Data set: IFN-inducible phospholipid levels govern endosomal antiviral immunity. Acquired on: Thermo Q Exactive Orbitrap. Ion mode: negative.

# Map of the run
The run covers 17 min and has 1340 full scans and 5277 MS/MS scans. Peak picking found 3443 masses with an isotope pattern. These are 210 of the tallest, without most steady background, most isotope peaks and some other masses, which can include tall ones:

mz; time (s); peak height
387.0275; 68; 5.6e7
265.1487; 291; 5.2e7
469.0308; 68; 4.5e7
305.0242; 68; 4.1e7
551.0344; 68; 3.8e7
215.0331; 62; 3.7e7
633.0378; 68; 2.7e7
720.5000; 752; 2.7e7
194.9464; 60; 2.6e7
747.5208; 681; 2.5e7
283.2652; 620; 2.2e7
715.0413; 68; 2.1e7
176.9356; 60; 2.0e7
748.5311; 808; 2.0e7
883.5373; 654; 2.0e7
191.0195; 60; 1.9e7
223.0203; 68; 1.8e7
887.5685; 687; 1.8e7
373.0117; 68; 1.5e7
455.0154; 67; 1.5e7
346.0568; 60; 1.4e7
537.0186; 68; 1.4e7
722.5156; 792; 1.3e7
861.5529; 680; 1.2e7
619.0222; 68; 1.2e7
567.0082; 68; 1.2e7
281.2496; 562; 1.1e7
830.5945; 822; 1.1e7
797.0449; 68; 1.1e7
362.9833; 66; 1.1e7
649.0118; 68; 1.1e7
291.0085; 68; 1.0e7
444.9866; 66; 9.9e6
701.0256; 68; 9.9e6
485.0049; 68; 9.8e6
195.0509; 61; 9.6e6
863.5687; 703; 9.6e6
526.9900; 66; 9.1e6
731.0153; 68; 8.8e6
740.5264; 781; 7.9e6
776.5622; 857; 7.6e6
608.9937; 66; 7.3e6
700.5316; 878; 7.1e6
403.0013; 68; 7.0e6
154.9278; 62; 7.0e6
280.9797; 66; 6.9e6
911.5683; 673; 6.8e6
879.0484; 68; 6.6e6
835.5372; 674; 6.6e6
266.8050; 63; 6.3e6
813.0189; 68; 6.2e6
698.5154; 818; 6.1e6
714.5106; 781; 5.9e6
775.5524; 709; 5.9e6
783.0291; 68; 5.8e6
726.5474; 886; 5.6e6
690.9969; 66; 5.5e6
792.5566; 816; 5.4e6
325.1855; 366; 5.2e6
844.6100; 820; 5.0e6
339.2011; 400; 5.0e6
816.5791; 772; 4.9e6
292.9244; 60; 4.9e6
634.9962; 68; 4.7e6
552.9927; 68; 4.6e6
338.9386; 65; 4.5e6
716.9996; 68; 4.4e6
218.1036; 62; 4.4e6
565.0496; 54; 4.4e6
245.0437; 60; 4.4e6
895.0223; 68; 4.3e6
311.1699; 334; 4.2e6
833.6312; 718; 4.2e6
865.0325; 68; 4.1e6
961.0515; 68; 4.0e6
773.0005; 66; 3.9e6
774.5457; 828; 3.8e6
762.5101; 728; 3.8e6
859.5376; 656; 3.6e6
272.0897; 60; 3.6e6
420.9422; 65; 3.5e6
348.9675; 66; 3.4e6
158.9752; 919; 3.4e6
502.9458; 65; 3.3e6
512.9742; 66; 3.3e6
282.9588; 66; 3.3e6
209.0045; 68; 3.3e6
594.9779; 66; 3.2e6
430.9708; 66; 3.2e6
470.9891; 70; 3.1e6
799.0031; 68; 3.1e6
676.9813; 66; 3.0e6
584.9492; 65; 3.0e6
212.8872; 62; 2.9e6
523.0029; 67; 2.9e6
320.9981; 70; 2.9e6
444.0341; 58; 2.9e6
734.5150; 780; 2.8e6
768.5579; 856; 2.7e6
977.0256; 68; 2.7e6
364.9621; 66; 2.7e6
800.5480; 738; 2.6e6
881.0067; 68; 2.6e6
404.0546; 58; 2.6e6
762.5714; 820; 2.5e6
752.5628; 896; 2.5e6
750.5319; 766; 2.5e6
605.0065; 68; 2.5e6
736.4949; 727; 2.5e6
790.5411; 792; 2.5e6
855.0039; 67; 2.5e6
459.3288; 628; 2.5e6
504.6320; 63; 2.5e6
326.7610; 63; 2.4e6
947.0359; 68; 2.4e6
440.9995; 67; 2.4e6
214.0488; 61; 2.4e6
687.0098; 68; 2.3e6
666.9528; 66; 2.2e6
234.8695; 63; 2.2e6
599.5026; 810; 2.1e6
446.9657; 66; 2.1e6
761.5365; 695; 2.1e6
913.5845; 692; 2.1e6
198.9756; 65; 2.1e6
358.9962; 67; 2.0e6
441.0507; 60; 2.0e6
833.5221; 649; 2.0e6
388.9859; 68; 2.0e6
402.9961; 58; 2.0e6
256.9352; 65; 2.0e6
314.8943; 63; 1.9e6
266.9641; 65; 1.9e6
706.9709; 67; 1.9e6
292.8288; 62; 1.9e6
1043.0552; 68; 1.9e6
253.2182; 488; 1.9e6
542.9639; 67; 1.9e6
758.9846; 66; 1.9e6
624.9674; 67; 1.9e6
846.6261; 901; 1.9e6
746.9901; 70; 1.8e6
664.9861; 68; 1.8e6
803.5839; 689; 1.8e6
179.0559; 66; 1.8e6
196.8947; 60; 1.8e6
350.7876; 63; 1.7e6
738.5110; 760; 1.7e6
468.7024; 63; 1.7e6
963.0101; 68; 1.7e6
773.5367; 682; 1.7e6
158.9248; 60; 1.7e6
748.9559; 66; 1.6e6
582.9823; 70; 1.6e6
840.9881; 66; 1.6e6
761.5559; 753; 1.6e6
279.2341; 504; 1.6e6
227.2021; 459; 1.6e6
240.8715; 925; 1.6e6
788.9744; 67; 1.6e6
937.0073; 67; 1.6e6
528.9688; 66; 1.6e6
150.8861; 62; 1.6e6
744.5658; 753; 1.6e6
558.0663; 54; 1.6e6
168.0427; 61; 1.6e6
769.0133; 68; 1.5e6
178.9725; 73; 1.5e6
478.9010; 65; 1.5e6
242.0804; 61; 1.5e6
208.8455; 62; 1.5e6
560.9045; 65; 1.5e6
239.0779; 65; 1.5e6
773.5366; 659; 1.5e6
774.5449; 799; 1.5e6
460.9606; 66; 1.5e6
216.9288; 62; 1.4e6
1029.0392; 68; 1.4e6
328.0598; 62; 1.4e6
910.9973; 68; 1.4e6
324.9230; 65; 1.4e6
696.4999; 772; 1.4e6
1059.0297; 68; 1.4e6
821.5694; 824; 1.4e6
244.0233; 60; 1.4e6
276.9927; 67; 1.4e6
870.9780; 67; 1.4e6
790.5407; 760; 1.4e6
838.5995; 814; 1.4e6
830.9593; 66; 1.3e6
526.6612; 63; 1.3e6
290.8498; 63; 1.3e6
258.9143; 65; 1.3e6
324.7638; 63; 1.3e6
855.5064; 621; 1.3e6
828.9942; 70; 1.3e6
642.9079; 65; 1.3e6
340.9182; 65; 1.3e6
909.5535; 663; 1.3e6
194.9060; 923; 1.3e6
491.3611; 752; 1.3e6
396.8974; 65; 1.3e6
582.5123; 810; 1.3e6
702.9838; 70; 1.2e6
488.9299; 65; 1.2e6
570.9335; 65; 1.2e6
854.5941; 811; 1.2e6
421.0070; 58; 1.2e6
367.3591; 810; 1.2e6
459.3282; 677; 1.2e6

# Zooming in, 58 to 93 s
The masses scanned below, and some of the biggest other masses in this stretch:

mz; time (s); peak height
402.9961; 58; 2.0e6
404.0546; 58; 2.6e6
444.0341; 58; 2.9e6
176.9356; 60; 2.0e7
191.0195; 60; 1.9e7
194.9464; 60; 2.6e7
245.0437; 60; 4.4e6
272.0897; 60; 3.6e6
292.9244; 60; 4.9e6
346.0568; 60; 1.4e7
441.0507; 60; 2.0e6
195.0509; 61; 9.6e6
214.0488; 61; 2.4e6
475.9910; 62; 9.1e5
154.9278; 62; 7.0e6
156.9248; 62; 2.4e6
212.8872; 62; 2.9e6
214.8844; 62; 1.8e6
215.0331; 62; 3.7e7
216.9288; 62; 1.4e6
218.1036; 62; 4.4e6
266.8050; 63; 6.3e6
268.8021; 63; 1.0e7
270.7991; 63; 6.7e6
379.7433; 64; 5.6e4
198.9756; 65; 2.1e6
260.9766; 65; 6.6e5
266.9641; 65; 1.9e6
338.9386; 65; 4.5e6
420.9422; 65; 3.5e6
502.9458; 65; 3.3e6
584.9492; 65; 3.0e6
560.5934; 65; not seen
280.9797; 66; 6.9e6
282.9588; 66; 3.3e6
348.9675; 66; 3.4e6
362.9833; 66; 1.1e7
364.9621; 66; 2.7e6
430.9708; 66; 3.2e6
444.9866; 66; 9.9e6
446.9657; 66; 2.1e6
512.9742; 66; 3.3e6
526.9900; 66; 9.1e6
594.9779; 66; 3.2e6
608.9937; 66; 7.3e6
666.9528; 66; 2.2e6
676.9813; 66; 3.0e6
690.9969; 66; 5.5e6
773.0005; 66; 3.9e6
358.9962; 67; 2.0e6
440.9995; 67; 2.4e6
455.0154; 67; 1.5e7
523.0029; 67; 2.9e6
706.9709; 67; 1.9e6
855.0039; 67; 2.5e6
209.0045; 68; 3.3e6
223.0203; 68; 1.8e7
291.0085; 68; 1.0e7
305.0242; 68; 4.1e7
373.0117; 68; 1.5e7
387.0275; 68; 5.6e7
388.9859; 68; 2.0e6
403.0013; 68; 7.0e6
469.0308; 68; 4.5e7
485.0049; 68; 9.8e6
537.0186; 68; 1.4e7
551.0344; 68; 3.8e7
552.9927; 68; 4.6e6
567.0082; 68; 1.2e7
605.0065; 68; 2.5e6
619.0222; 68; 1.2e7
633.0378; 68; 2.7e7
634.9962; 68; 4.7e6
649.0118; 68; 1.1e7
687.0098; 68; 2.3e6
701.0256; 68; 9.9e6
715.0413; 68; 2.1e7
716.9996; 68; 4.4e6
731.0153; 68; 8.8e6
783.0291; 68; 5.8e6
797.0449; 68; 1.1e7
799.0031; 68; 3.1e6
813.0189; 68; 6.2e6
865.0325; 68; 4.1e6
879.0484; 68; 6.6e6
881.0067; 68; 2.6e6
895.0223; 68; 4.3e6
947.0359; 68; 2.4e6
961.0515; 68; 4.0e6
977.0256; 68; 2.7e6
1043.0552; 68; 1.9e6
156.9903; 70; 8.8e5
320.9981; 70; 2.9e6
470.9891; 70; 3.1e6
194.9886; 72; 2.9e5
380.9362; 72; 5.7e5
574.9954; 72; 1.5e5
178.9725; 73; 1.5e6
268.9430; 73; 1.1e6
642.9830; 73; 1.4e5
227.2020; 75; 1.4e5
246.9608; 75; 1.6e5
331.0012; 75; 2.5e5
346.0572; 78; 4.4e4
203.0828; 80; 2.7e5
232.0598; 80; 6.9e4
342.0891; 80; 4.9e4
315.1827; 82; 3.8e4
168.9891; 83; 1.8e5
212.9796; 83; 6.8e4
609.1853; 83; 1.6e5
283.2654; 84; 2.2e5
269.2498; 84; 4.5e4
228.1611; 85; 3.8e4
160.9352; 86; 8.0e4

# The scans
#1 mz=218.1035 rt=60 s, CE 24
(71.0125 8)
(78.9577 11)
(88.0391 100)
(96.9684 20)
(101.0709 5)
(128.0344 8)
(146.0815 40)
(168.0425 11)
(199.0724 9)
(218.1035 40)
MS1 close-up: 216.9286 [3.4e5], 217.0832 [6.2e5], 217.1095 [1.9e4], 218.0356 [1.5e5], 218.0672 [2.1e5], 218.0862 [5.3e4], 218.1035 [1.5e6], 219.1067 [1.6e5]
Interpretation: Ion C9H16NO5-, likely [M-H]- of C9H17NO5; structure open.

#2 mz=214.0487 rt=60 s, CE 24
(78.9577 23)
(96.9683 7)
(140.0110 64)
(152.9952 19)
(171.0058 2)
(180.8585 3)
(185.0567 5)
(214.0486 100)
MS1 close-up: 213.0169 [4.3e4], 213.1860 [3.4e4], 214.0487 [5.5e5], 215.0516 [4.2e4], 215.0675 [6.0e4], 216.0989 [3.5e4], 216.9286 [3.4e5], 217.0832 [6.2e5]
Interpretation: Best ion formula, uncertain: C5H13NO6P-. Another ion of the same compound would help confirm this.

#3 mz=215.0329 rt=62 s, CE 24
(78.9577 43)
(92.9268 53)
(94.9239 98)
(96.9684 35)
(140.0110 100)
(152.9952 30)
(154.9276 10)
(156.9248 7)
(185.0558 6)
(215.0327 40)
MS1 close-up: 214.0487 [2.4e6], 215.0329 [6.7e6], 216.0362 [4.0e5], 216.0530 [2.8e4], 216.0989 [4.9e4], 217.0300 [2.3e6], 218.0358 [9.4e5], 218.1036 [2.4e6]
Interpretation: Reads as inorganic or metal-containing ion. A better scan would help confirm this. Confidence 0.78.

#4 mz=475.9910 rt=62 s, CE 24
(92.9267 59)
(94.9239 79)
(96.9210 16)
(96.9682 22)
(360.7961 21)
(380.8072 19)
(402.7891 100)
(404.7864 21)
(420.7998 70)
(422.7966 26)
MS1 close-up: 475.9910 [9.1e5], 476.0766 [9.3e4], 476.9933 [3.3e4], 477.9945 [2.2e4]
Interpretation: Reads as inorganic or metal-containing ion. Confidence 0.80.

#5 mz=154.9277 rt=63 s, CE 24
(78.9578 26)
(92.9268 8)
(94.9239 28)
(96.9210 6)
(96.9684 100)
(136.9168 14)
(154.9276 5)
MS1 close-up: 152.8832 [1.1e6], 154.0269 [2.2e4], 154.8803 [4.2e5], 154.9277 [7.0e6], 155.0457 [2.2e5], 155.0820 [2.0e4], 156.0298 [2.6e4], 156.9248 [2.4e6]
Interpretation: Reads as inorganic or metal-containing ion. Confidence 0.80.

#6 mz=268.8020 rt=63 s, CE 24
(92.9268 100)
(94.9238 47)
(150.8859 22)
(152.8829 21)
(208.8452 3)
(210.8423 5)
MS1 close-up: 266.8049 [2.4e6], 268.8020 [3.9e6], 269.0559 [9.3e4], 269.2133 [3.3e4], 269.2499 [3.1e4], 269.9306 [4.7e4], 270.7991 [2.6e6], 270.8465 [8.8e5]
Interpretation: Reads as inorganic or metal-containing ion. Confidence 0.80.

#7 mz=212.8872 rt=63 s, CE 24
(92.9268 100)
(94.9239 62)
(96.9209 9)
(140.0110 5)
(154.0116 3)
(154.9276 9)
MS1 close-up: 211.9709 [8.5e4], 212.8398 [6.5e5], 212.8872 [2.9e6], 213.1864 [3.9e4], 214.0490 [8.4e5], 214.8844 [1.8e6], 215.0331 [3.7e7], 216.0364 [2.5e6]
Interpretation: Reads as inorganic or metal-containing ion. Confidence 0.80.

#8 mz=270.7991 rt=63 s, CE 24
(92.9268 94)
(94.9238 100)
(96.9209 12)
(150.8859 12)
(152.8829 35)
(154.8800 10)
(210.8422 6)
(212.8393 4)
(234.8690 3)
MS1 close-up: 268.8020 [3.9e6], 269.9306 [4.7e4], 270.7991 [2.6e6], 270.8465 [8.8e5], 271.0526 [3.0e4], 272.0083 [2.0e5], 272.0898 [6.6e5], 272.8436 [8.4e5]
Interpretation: Reads as inorganic or metal-containing ion. Confidence 0.80.

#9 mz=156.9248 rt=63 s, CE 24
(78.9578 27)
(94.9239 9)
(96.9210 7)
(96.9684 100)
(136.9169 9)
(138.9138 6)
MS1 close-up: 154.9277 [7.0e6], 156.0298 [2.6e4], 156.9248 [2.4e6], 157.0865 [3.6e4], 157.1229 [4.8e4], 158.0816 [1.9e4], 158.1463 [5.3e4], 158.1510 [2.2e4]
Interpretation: Reads as inorganic or metal-containing ion. Confidence 0.80.

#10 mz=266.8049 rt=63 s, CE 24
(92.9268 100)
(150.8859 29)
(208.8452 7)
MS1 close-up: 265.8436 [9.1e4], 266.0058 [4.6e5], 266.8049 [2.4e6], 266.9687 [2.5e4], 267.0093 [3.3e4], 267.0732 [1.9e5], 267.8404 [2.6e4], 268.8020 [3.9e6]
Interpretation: Probably not a sample metabolite as such: salt cluster ion, Cl5Na4-. Confidence 0.96.

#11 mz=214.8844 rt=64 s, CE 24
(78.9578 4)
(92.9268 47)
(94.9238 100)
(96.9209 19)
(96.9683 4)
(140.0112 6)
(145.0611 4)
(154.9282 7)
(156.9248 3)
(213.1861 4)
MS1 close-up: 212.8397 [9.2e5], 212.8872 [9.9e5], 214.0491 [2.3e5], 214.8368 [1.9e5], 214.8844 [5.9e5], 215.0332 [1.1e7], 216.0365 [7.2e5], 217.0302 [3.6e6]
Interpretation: Reads as inorganic or metal-containing ion. Confidence 0.80. The spectrum may be mixed.

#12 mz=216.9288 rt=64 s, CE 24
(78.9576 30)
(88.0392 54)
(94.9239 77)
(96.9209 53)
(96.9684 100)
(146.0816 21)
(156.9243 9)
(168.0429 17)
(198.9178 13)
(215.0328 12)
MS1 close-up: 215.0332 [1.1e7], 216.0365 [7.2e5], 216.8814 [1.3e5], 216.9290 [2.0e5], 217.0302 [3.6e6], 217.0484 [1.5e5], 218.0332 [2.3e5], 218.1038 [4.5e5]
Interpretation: Reads as inorganic or metal-containing ion. Confidence 0.80. The spectrum may be mixed.

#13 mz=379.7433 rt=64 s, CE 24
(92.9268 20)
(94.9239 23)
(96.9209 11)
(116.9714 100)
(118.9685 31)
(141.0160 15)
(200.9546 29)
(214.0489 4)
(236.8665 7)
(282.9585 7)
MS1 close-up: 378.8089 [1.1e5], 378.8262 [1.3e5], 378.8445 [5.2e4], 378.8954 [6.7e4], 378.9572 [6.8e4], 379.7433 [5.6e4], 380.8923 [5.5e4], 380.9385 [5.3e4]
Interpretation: Reads as inorganic or metal-containing ion. Confidence 0.65. The spectrum may be mixed.

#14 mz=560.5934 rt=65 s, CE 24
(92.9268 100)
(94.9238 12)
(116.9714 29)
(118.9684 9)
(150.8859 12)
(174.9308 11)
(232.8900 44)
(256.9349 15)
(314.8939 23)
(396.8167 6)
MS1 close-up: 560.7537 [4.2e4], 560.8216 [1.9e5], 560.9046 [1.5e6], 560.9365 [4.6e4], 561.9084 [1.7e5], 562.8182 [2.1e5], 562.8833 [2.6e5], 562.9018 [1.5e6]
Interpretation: Reads as inorganic or metal-containing ion. Confidence 0.80.

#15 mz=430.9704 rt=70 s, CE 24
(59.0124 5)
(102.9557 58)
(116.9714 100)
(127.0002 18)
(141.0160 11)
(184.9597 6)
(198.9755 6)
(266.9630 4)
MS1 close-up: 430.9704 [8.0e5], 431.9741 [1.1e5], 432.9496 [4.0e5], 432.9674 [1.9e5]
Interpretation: Reads as inorganic or metal-containing ion. Confidence 0.80.

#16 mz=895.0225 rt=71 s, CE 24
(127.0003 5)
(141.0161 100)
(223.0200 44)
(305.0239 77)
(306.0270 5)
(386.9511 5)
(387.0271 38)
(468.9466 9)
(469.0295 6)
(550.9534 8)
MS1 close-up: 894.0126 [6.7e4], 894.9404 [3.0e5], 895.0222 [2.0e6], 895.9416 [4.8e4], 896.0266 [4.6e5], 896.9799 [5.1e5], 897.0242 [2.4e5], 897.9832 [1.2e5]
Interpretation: Probably not a sample metabolite as such: salt cluster ion, C22H33O22Na9K-. Confidence 0.82.

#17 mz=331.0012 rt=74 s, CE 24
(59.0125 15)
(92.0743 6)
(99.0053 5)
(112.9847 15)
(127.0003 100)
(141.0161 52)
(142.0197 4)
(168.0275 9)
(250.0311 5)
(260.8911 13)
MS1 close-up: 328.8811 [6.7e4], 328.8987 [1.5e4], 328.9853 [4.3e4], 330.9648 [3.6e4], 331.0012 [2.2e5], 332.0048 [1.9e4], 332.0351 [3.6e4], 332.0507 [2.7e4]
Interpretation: Tentative formulas, best first: C14H7ClF3O4- 0.17.

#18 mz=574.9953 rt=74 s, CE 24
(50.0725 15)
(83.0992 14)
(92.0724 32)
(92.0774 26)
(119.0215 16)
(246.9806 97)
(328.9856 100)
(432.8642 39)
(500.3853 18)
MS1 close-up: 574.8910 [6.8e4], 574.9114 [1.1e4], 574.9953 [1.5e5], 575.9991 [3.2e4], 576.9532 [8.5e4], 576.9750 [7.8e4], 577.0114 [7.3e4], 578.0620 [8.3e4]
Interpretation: Reads as inorganic or metal-containing ion. Confidence 0.80.

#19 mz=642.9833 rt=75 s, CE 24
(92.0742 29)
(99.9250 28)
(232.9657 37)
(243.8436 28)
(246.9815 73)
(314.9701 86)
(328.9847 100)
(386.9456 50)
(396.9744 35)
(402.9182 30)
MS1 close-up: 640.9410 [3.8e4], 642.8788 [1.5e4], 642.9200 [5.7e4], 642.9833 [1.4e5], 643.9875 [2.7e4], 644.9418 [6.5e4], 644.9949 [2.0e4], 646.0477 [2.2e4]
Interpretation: Reads as inorganic or metal-containing ion. Confidence 0.65.

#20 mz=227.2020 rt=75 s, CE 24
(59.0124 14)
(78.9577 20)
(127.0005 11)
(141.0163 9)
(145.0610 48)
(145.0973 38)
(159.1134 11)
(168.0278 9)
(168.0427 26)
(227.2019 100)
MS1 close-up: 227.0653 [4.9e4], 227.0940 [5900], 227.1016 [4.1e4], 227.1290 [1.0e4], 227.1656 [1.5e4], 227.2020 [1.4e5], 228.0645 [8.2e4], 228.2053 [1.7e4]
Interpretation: Composition C14H27O2-; not identified further. A better scan would help confirm this. Much of the strong signal is not assigned to this ion.

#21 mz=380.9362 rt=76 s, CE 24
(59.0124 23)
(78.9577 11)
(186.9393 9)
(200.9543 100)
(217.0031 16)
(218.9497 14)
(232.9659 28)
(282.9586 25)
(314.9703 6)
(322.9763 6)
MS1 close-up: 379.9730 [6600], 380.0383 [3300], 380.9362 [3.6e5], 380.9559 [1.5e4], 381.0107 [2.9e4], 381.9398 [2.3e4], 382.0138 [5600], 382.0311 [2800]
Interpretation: Reads as inorganic or metal-containing ion. Confidence 0.80.

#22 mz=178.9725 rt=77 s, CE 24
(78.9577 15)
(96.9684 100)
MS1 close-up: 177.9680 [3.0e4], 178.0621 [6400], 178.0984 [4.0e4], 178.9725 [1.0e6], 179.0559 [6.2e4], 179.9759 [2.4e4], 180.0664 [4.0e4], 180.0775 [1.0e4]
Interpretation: Probably not a sample metabolite as such: salt cluster ion, C2H5O6PNa-. Confidence 0.96.

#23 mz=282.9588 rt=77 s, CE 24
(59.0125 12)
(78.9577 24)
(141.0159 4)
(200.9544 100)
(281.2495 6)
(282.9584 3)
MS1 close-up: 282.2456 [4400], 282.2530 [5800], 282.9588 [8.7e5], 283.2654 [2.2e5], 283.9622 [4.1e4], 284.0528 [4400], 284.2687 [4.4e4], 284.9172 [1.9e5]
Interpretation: Reads as inorganic or metal-containing ion. Confidence 0.80.

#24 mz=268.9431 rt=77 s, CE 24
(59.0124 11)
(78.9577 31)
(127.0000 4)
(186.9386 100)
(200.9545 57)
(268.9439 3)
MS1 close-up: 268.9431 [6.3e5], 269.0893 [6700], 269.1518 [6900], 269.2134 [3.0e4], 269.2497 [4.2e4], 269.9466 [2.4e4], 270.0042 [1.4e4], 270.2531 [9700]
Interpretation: Reads as inorganic or metal-containing ion. Confidence 0.80.

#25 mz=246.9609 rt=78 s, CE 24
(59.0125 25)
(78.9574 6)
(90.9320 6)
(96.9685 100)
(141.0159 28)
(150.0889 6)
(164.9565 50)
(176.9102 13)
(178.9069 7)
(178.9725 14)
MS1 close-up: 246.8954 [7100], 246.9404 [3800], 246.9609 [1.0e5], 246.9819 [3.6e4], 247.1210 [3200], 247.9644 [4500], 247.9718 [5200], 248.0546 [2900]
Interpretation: Reads as inorganic or metal-containing ion. Confidence 0.80.

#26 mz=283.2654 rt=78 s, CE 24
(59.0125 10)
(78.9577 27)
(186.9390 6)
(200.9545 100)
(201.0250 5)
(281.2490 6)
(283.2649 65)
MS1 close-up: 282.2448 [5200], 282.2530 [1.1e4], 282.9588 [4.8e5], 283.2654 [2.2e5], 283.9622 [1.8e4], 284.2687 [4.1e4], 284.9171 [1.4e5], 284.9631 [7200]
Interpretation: Ion C18H35O2-, likely [M-H]- of C18H36O2; structure open. Much of the strong signal is not assigned to this ion. The spectrum may be mixed.

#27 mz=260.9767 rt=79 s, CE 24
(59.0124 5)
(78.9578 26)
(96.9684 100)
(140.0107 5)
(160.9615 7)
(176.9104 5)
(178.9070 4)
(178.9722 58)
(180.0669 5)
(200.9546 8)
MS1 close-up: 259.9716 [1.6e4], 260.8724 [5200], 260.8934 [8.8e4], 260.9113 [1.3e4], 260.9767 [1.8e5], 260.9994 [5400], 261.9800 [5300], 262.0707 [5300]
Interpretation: Reads as inorganic or metal-containing ion. Confidence 0.80.

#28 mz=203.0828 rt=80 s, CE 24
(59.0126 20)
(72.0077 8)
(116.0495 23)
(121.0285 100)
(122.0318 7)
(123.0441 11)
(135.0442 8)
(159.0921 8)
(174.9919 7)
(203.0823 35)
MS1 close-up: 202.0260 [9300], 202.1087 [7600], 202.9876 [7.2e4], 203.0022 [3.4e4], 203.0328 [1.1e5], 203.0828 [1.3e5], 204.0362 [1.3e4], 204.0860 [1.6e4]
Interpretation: Best ion formula, uncertain: C11H11N2O2-. The call may need more than this one scan. The spectrum may be mixed.

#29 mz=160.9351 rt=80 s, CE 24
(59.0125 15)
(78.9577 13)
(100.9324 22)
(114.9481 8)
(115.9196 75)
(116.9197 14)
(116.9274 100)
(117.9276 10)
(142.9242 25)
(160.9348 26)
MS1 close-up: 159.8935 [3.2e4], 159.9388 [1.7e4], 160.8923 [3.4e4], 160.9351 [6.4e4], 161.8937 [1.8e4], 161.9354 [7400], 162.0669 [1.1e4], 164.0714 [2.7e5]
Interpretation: Reads as inorganic or metal-containing ion. Confidence 0.80.

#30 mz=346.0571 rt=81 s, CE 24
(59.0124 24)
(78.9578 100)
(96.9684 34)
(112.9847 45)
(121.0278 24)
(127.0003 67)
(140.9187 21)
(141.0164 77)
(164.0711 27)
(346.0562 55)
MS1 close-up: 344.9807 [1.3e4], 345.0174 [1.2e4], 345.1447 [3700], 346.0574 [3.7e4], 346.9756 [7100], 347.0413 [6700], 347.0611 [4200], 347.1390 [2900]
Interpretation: Composition C10H13N5O7P-; not identified further.

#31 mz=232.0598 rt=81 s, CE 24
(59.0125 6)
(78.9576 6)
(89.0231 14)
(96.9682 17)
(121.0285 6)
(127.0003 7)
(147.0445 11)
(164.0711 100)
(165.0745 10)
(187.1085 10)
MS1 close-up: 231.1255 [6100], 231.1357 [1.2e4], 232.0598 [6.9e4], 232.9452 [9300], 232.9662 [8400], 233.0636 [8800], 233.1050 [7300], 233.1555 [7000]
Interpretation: Likely Phenylalanine, NC(Cc1ccccc1)C(=O)O (C9H11NO2, [M-H+HCOONa]-). Another ion of the same compound would help confirm this. Confidence 0.79.
Peaks:
m/z 164.0711 C9H10NO2-
m/z 147.0445 C9H7O2- (*C(Cc1ccccc1)C(=O)O)

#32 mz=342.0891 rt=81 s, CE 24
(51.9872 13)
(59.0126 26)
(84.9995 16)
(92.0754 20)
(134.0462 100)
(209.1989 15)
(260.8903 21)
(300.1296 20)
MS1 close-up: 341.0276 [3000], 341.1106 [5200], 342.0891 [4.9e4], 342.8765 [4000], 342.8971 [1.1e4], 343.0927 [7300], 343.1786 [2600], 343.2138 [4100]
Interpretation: Best ion formula, uncertain: C12H16N5O5S-. Confidence 0.66.
Peaks:
m/z 134.0462 C4H8NO4-

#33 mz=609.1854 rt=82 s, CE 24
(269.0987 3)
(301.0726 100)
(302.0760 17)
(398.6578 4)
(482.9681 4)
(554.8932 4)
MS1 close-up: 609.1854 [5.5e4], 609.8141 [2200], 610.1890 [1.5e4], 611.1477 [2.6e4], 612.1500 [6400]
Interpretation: [M-H]- of C28H34O15; a weak lead is Hesperidin, COc1ccc(C2CC(=O)c3c(O)cc(OC4OC(COC5OC(C)C(O)C(O)C5O)C(O)C(O)C4O)cc3O2)cc1O or something close to it. Confidence 0.56.
Peaks:
m/z 301.0726 C16H13O6-

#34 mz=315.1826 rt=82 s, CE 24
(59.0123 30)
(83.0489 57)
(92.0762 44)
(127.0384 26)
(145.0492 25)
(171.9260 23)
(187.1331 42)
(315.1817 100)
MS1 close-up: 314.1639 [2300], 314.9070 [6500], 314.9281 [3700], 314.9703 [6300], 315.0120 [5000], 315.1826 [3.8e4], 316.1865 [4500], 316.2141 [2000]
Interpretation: Best ion formula, uncertain: C16H27O6-.

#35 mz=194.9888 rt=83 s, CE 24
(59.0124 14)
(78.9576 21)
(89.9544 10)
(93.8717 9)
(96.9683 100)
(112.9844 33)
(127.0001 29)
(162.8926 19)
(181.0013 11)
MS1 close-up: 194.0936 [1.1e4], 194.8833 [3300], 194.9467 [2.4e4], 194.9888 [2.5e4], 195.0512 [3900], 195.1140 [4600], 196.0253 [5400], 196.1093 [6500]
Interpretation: Reads as inorganic or metal-containing ion. Confidence 0.80. The spectrum may be mixed.

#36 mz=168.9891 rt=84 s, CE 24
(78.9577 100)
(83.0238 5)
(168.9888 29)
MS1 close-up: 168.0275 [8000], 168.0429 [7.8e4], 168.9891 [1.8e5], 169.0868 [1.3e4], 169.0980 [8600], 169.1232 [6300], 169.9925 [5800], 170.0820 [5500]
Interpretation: Reads as inorganic or metal-containing ion. Confidence 0.65.

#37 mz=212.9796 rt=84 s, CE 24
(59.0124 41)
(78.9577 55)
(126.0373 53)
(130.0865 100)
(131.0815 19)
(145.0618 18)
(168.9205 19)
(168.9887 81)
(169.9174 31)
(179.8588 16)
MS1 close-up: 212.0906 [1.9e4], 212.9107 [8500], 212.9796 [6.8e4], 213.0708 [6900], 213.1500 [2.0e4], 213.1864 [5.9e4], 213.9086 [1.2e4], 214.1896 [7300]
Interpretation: Losses from the precursor: CO2 to 168.9887. The spectrum may be mixed.

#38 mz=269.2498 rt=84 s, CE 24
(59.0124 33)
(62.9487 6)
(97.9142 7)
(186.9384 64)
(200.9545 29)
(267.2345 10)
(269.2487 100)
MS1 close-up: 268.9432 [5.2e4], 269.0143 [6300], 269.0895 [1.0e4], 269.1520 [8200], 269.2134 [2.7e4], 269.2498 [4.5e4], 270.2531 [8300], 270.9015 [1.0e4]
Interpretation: Best ion formula, uncertain: C17H33O2-. The spectrum may be mixed.

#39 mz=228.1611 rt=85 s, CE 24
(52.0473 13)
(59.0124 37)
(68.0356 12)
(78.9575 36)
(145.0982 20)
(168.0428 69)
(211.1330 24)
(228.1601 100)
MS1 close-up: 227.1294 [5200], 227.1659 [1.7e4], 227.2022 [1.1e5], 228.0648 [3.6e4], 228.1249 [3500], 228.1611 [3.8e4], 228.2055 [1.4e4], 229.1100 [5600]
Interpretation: Best ion formula, uncertain: C12H22NO3-. A better scan would help confirm this. The spectrum may be mixed.

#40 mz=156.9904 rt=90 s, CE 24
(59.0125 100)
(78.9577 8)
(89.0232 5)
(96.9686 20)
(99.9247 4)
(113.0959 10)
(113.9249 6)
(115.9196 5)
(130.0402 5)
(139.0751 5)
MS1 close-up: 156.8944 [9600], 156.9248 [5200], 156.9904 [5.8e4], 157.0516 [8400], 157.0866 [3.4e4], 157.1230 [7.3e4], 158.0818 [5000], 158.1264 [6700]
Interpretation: Losses from the precursor: H3PO4 to 59.0125. The spectrum may be mixed.

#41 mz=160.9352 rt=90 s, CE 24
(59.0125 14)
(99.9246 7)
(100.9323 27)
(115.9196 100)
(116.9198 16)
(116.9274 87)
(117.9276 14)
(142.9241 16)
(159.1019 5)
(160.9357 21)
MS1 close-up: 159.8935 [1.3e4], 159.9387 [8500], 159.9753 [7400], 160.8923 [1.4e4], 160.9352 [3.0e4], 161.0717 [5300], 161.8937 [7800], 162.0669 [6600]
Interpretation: Reads as inorganic or metal-containing ion. Confidence 0.80. The spectrum may be mixed.

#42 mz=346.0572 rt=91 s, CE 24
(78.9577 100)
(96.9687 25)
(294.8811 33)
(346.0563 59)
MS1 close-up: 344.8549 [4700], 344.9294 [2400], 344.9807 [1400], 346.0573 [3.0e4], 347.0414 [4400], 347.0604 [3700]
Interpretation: Ion C10H13N5O7P-, likely [M-H]- of C10H14N5O7P; structure open.

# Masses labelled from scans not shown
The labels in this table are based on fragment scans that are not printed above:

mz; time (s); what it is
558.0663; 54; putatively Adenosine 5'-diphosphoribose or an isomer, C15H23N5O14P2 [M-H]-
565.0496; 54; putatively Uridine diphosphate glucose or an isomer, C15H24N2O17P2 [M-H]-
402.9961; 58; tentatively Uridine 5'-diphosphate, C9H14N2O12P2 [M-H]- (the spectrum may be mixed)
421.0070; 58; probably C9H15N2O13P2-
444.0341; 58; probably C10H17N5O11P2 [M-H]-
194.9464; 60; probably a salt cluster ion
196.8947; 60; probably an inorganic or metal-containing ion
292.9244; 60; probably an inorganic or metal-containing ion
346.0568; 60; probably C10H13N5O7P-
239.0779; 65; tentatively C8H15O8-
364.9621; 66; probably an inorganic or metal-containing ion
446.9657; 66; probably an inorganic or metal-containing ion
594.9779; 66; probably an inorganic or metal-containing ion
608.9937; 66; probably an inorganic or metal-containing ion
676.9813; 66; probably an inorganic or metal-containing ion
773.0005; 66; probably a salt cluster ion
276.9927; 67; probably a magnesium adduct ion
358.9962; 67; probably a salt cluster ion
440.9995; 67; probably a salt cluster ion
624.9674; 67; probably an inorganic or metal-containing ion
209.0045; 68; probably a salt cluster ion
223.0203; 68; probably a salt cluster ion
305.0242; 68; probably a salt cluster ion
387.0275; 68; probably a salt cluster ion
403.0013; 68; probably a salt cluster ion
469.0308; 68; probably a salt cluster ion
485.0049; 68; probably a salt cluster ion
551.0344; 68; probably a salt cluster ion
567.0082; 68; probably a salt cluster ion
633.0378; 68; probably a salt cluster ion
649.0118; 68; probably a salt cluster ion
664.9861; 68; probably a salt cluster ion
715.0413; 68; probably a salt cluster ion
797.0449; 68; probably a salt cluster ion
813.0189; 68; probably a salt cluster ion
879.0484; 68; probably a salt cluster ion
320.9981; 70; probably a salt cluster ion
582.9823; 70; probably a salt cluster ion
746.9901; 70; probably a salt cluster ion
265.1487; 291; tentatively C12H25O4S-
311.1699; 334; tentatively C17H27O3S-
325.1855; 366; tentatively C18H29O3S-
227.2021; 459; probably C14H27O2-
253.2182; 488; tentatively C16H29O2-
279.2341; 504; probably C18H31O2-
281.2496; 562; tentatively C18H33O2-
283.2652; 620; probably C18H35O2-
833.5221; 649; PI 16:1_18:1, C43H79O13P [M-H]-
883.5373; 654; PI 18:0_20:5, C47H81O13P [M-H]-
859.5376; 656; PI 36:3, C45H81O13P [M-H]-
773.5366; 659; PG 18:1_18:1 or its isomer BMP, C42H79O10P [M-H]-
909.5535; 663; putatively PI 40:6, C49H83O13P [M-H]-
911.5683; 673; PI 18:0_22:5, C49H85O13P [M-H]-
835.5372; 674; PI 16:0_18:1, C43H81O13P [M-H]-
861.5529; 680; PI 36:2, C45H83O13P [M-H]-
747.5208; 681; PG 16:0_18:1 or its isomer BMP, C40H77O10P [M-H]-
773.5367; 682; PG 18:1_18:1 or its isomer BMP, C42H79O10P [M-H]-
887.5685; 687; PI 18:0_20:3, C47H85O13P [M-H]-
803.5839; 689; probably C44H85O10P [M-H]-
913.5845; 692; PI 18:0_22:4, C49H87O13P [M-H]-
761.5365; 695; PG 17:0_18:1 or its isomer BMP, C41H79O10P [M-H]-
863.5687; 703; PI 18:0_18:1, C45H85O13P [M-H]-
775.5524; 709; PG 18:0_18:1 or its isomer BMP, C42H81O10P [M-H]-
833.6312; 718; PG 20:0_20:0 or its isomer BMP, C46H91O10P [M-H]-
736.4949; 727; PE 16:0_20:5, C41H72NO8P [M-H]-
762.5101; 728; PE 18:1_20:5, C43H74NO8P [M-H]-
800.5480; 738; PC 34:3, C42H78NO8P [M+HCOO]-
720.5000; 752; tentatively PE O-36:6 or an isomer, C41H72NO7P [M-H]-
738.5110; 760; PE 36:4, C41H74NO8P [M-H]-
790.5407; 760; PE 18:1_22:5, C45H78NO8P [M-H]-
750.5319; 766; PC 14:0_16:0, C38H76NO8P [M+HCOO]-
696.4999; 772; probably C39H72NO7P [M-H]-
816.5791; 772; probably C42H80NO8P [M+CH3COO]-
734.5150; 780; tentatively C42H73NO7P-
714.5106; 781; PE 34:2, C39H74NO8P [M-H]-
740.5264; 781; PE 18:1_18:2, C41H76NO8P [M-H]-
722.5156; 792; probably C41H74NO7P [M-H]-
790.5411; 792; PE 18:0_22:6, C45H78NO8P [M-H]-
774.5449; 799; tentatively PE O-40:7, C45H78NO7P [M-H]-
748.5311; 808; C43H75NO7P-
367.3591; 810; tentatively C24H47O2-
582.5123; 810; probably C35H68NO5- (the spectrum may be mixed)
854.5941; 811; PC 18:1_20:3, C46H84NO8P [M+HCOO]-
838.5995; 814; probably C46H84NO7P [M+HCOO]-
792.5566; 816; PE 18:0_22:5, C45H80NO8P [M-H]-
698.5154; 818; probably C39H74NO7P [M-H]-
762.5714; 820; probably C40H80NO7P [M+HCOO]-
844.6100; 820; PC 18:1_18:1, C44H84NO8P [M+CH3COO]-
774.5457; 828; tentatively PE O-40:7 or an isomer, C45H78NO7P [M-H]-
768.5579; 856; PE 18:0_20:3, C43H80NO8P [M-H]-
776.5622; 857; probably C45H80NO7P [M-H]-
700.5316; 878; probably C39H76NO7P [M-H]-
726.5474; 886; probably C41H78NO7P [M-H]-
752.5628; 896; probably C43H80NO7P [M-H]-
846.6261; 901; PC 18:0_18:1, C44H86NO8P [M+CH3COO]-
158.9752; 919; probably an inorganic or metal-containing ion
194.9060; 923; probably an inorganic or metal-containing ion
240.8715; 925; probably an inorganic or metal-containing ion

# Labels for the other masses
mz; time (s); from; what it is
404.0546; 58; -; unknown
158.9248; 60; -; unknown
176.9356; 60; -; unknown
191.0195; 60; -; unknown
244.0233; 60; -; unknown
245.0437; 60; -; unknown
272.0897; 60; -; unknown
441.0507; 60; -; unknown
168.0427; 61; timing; probably an in-source fragment of the molecule that gives 218.1036 (C9H17NO5)
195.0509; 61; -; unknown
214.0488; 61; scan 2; tentatively C5H13NO6P-
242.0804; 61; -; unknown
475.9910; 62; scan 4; probably an inorganic or metal-containing ion
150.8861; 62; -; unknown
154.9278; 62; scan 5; probably an inorganic or metal-containing ion
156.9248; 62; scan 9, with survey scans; probably an isotope peak of 154.9278
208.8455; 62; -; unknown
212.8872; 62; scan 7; probably an inorganic or metal-containing ion
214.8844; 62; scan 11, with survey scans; probably an isotope peak of 212.8872
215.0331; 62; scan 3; probably an inorganic or metal-containing ion
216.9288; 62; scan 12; probably an inorganic or metal-containing ion
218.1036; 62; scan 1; probably C9H17NO5 [M-H]-
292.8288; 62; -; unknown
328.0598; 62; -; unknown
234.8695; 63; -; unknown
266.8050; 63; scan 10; probably a salt cluster ion
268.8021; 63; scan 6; probably an inorganic or metal-containing ion
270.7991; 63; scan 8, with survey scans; probably an isotope peak of 268.8021
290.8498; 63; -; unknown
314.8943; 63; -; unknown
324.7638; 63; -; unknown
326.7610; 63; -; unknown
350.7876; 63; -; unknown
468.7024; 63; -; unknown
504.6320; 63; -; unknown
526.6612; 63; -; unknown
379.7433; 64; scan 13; probably an inorganic or metal-containing ion
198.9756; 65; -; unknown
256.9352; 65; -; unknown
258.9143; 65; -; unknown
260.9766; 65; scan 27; probably an inorganic or metal-containing ion
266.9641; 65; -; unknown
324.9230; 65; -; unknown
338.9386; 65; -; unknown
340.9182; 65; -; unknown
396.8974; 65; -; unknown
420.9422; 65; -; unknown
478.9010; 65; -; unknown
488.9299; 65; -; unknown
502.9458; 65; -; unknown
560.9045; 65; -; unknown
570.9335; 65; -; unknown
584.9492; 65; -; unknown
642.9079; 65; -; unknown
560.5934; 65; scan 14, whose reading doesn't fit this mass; unknown
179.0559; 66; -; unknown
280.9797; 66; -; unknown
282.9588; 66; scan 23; probably an inorganic or metal-containing ion
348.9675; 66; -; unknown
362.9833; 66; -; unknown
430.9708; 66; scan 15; probably an inorganic or metal-containing ion
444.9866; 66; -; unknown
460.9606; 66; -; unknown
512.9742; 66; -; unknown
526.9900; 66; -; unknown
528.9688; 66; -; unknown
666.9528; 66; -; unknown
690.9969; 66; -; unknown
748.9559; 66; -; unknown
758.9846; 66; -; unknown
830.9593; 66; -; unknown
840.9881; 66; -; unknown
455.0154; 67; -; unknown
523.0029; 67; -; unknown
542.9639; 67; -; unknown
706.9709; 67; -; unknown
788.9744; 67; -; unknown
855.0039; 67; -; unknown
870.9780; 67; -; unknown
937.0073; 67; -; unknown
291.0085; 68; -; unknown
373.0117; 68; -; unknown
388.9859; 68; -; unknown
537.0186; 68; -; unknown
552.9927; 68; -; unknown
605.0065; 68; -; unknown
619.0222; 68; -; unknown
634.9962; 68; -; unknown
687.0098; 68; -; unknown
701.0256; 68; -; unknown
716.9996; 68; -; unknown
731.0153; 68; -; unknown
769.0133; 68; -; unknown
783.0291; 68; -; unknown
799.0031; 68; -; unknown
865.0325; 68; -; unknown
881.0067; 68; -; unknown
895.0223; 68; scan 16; probably a salt cluster ion
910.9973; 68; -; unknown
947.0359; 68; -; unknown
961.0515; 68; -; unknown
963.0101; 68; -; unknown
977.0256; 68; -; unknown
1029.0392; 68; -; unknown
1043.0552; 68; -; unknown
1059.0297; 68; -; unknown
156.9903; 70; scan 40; unknown
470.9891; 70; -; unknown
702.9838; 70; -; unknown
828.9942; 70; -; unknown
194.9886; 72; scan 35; probably an inorganic or metal-containing ion
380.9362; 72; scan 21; probably an inorganic or metal-containing ion
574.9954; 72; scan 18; probably an inorganic or metal-containing ion
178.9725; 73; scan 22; probably a salt cluster ion
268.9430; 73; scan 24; probably an inorganic or metal-containing ion
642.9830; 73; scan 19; probably an inorganic or metal-containing ion
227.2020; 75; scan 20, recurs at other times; probably C14H27O2- (the spectrum may be mixed) (perhaps background, or a peak's tail)
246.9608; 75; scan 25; probably an inorganic or metal-containing ion
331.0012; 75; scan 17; unknown
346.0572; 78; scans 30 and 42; probably C10H14N5O7P [M-H]-
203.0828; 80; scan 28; tentatively C11H11N2O2- (the spectrum may be mixed)
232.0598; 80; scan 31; likely Phenylalanine, C9H11NO2 [M-H+HCOONa]-
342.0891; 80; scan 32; tentatively C12H16N5O5S-
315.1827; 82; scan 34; tentatively C16H27O6-
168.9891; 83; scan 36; probably an inorganic or metal-containing ion
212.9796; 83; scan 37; unknown
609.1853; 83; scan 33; tentatively Hesperidin or an isomer, C28H34O15 [M-H]-
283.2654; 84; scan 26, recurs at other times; probably C18H36O2 [M-H]- (the spectrum may be mixed) (perhaps background, or a peak's tail)
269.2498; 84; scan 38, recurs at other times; tentatively C17H33O2- (the spectrum may be mixed) (perhaps background, or a peak's tail)
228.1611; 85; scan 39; tentatively C12H22NO3- (the spectrum may be mixed)
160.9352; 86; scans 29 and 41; probably an inorganic or metal-containing ion
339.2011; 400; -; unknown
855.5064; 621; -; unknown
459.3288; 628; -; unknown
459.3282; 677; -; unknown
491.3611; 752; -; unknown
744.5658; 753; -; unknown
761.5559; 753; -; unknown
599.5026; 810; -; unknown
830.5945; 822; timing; probably [M+HCOO]- of the molecule that gives 844.6100 (PC 18:1_18:1)
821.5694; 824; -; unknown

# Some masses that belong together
- At 62 s, 2 masses probably come from one molecule, C9H17NO5: 218.1036 [M-H]- and 168.0427 fragment.
- At 820 s, 2 masses probably come from one molecule, PC 18:1_18:1 (C44H84NO8P): 844.6100 [M+CH3COO]- and 830.5945 [M+HCOO]-.